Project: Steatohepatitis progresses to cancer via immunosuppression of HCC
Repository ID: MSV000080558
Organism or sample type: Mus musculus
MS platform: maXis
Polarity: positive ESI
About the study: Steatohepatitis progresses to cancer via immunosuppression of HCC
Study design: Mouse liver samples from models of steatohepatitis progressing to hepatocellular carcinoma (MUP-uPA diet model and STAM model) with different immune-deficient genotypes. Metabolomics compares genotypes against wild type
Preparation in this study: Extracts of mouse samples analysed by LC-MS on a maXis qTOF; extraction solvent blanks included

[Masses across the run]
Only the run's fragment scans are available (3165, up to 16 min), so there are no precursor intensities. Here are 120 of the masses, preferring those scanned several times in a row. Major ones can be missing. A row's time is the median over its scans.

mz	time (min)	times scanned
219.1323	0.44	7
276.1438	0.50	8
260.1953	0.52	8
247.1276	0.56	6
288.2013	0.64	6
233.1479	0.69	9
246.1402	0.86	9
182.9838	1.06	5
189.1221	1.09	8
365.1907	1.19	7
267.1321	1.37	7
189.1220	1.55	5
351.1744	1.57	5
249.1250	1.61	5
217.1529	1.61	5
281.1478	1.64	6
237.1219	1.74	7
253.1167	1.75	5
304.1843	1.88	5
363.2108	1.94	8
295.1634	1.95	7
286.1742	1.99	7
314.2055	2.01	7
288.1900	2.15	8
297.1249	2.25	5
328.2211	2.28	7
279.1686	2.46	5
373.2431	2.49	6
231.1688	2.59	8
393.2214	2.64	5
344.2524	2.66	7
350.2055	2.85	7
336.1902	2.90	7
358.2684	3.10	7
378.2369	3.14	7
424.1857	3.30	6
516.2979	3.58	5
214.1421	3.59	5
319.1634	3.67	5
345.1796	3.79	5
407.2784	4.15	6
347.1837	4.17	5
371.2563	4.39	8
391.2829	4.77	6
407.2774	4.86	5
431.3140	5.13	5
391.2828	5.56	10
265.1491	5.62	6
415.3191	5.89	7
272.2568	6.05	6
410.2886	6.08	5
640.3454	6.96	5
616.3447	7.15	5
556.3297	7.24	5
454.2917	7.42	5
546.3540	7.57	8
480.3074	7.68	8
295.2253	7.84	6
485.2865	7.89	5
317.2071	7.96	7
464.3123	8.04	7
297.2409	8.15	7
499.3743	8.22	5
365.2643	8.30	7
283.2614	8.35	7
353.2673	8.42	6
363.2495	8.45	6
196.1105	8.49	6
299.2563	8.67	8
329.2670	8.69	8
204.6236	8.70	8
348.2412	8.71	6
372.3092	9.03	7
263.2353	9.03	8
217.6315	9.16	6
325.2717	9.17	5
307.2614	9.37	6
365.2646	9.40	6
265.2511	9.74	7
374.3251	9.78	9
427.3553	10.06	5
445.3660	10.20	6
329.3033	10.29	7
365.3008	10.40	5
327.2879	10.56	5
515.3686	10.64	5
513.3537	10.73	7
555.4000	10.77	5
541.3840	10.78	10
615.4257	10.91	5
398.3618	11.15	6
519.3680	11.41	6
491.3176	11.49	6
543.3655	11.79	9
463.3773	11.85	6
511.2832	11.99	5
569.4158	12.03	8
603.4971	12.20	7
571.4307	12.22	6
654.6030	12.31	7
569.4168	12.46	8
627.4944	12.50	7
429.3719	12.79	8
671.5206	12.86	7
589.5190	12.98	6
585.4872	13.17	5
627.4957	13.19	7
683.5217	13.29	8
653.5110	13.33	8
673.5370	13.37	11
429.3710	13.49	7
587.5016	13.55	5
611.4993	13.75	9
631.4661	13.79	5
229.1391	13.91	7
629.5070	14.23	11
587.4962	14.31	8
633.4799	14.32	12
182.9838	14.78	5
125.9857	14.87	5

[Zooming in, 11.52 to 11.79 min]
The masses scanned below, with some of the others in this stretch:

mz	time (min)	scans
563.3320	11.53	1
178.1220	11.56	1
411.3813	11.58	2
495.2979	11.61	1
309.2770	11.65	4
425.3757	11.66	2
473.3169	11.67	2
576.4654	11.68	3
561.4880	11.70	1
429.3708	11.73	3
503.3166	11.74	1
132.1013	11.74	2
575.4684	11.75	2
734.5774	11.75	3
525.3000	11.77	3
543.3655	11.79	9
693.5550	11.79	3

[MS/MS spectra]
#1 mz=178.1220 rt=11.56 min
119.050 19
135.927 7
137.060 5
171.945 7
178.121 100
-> Ion formula C11H16NO+; adduct and structure open.

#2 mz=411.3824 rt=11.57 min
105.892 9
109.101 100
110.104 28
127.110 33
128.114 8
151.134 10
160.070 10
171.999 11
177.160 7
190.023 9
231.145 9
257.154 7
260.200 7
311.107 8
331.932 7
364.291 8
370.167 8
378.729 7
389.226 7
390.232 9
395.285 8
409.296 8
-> Best ion formula, uncertain: C26H51O3+. (p = 0.80).
Chance of each structure for C26H50O3 [M+H]+:
4-(oxolan-2-yl)butan-2-yl octadecanoate, CCCCCCCCCCCCCCCCCC(=O)OC(C)CCC1CCCO1, p=8%
6-(oxiran-2-yl)hexyl octadecanoate, CCCCCCCCCCCCCCCCCC(=O)OCCCCCCC1CO1, p=7%
none of these, p=85%
Assigned peaks:
127.110 C8H15O+
109.101 C8H13+

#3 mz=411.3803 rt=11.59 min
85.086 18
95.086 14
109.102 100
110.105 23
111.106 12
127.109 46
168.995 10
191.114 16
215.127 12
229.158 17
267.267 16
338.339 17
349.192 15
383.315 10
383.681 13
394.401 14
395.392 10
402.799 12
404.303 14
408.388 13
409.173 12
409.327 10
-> Best ion formula, uncertain: C26H51O3+. Some main peaks are unassigned, so the spectrum may be mixed.

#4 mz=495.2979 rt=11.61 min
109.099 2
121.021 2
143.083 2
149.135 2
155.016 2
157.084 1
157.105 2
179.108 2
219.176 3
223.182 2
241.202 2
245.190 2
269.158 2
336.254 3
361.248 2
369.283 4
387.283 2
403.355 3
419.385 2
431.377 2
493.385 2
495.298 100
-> Ion formula C29H45NaO3P+; adduct and structure open. This ion alone may not settle the call.

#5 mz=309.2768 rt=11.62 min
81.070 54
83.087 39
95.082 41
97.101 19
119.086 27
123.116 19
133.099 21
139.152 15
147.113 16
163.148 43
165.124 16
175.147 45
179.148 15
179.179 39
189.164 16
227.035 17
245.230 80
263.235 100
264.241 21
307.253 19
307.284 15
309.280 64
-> Probably FA 18:2 ethyl ester, C20H36O2, as [M+H]+. Some main peaks are unassigned, so the spectrum may be mixed.

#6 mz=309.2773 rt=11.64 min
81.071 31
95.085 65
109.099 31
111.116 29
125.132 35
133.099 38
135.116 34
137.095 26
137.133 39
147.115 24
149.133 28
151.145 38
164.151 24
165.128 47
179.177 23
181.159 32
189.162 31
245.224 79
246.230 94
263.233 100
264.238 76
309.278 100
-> Ion formula C20H37O2+; adduct and structure open. This scan alone may not settle the call. Some main peaks are unassigned, so the spectrum may be mixed.

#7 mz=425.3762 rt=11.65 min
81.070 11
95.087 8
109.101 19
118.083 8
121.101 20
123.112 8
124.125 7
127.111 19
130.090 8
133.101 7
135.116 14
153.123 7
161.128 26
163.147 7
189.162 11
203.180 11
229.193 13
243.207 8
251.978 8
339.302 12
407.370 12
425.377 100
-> Ion formula C30H49O+; adduct and structure open.

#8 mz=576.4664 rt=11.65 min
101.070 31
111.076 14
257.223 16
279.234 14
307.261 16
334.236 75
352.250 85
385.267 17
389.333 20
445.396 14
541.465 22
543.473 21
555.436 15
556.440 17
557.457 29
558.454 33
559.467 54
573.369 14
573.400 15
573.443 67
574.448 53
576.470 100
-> Mass differences fit H2O to 558.454. Small ions: 101.070 C4H9N2O+. No confident formula. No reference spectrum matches.

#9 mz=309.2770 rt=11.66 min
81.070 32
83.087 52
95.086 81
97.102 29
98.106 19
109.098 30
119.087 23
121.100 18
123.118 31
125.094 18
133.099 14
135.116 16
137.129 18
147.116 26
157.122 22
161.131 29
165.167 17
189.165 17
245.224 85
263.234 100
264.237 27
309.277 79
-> Ion formula C20H37O2+; adduct and structure open. This scan alone may not settle the call.

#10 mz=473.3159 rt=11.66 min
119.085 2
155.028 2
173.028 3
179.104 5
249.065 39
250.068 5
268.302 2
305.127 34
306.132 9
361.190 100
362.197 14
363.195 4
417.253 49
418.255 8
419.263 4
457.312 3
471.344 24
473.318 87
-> Likely formula C29H45O3P ([M+H]+, ion C29H46O3P+). (p = 0.91).
Chance of each structure for C29H45O3P [M+H]+:
CC(C)(C)c1ccc(OP(C)(=O)Oc2ccc(C(C)(C)C)cc2C(C)(C)C)c(C(C)(C)C)c1, p=25%
bis(2,4-ditert-butylphenyl) methyl phosphite, COP(Oc1ccc(C(C)(C)C)cc1C(C)(C)C)Oc1ccc(C(C)(C)C)cc1C(C)(C)C, p=14%
Cc1cc(C(C)(C)C)c(OP(O)Oc2ccc(C(C)(C)C)cc2C(C)(C)C)c(C(C)(C)C)c1, p=11%
none of these, p=50%
Assigned peaks:
473.318 C29H46O3P+ (precursor)
417.253 C25H38O3P+ (loss of C4H8)
361.190 C21H30O3P+ (loss of C8H16)
305.127 C17H22O3P+ (loss of C12H24)
249.065 C13H14O3P+

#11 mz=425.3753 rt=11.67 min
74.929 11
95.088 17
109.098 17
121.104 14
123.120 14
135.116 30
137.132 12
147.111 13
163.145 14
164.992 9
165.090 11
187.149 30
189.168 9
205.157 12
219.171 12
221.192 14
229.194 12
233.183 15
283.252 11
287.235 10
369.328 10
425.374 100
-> Ion formula C30H49O+; adduct and structure open.

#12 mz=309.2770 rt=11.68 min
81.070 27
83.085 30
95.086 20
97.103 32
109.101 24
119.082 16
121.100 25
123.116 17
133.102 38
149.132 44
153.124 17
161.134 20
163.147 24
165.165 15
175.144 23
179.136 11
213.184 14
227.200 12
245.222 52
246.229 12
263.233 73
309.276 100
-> Ion formula C20H37O2+; adduct and structure open.

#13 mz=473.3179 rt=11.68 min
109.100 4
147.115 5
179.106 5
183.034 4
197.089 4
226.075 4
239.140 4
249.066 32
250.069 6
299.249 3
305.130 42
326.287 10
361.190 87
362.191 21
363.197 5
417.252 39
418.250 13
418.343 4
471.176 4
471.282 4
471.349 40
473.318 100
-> Likely formula C29H45O3P ([M+H]+, ion C29H46O3P+). (p = 0.89).
Chance of each structure for C29H45O3P [M+H]+:
CC(C)(C)c1ccc(OP(C)(=O)Oc2ccc(C(C)(C)C)cc2C(C)(C)C)c(C(C)(C)C)c1, p=25%
bis(2,4-ditert-butylphenyl) methyl phosphite, COP(Oc1ccc(C(C)(C)C)cc1C(C)(C)C)Oc1ccc(C(C)(C)C)cc1C(C)(C)C, p=14%
Cc1cc(C(C)(C)C)c(OP(O)Oc2ccc(C(C)(C)C)cc2C(C)(C)C)c(C(C)(C)C)c1, p=11%
none of these, p=50%
Assigned peaks:
473.318 C29H46O3P+ (precursor)
417.252 C25H38O3P+ (loss of C4H8)
361.190 C21H30O3P+ (loss of C8H16)
305.130 C17H22O3P+ (loss of C12H24)
249.066 C13H14O3P+
147.115 C11H15+
109.100 C8H13+

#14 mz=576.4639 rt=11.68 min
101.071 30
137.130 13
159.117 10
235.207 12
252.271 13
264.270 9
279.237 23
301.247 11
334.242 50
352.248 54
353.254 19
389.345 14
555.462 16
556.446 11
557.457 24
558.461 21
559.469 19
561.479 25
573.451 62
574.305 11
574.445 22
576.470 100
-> Small ions: 159.117 C12H15+, 101.071 C4H9N2O+. No confident formula. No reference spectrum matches.

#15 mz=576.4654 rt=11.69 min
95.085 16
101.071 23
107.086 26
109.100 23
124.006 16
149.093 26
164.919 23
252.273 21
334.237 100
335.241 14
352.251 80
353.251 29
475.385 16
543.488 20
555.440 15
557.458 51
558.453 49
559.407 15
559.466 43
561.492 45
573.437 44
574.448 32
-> Best ion formula, uncertain: C36H63O5+. The selected precursor is its M+1 isotope peak.

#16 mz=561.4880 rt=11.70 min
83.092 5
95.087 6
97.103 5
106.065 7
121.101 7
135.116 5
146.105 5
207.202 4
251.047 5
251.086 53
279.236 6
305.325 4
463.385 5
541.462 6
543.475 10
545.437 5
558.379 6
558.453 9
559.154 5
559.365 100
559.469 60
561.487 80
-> Best ion formula, uncertain: C36H65O4+. This scan alone may not settle the call.

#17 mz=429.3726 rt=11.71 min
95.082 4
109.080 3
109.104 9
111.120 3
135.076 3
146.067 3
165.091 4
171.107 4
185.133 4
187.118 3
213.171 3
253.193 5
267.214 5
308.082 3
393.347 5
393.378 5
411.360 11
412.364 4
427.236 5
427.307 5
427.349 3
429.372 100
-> Best ion formula, uncertain: C29H49O2+.

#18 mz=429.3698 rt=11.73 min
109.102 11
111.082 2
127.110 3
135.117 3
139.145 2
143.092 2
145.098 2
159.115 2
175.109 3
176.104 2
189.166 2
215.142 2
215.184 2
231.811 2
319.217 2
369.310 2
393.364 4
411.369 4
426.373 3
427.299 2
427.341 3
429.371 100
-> Best ion formula, uncertain: C29H49O2+.

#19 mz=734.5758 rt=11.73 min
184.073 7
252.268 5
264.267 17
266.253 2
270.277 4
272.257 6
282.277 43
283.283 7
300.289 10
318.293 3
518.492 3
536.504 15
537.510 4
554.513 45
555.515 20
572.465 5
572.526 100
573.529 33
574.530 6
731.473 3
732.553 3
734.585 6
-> Likely formula C40H79NO10 ([M+H]+, ion C40H80NO10+). (p = 0.99).
Assigned peaks:
572.526 C34H70NO5+ (loss of C6H10O5)
554.513 C34H68NO4+ (loss of C6H12O6)
536.504 C34H66NO3+ (loss of C6H14O7)
300.289 C18H38NO2+
282.277 C18H36NO+
272.257 C16H34NO2+
264.267 C18H34N+
252.268 C17H34N+

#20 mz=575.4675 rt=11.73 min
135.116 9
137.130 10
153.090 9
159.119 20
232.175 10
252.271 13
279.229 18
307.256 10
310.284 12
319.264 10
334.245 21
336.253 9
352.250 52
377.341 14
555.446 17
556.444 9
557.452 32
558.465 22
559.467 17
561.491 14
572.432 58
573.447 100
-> Best ion formula, uncertain: C36H63O5+. This scan alone may not settle the call.

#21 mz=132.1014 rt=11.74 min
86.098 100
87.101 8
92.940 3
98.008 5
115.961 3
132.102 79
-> Ion formula C6H14NO2+; adduct and structure open. This scan alone may not settle the call.

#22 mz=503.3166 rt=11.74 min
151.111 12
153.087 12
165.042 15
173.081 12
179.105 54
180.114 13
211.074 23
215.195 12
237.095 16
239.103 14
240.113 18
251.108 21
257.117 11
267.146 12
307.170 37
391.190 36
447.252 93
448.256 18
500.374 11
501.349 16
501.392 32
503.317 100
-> Mass differences fit C4H8 to 447.252. No confident formula. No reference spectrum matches.

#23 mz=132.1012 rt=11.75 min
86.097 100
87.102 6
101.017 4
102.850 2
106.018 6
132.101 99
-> Likely formula C6H13NO2 ([M+H]+, ion C6H14NO2+). (p = 0.93). Likely class: Carboxylic acids and derivatives.
Chance of each structure for C6H13NO2 [M+H]+:
Leucine, CC(C)CC(N)C(=O)O, p=30%
none of these, p=70%
Assigned peaks:
132.101 C6H14NO2+ (precursor)
86.097 C5H12N+ (loss of CH2O2)

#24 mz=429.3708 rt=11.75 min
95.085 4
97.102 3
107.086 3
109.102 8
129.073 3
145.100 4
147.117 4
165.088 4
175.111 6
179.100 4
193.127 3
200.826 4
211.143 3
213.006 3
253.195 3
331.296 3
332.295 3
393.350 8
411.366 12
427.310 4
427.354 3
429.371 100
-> Ion formula C29H49O2+; adduct and structure open.

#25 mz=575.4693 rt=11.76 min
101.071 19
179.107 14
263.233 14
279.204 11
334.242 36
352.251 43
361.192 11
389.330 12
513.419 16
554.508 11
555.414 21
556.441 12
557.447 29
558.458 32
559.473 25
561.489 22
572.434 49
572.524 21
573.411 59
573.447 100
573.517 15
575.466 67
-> Small ions: 101.071 C4H9N2O+. No confident formula. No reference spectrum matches.

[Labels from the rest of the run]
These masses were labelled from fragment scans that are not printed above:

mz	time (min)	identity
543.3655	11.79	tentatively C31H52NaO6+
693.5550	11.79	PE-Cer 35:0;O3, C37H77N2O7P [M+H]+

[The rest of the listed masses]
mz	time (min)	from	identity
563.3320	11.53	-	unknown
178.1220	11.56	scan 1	probably C11H16NO+
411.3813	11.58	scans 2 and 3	tentatively C26H51O3+
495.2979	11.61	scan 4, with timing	probably [M+Na]+ of the molecule that gives 473.3169 (C29H45O3P)
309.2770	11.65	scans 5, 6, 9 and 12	likely FA 18:2 ethyl ester, C20H36O2 [M+H]+ (the spectrum may be mixed)
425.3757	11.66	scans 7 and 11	probably C30H49O+
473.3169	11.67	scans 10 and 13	probably C29H45O3P [M+H]+
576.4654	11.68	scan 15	perhaps an isotope peak of C36H63O5+
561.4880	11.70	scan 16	tentatively C36H65O4+
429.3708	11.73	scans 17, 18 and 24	tentatively C29H49O2+
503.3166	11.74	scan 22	unknown
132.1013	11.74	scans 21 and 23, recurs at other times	probably C6H13NO2 [M+H]+ (perhaps background, or a peak's tail)
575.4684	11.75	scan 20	tentatively C36H63O5+
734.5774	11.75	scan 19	probably C40H79NO10 [M+H]+
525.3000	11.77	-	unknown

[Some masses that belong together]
- At 11.67 min, 2 masses probably come from one molecule, C29H45O3P: 473.3169 [M+H]+ and 495.2979 [M+Na]+.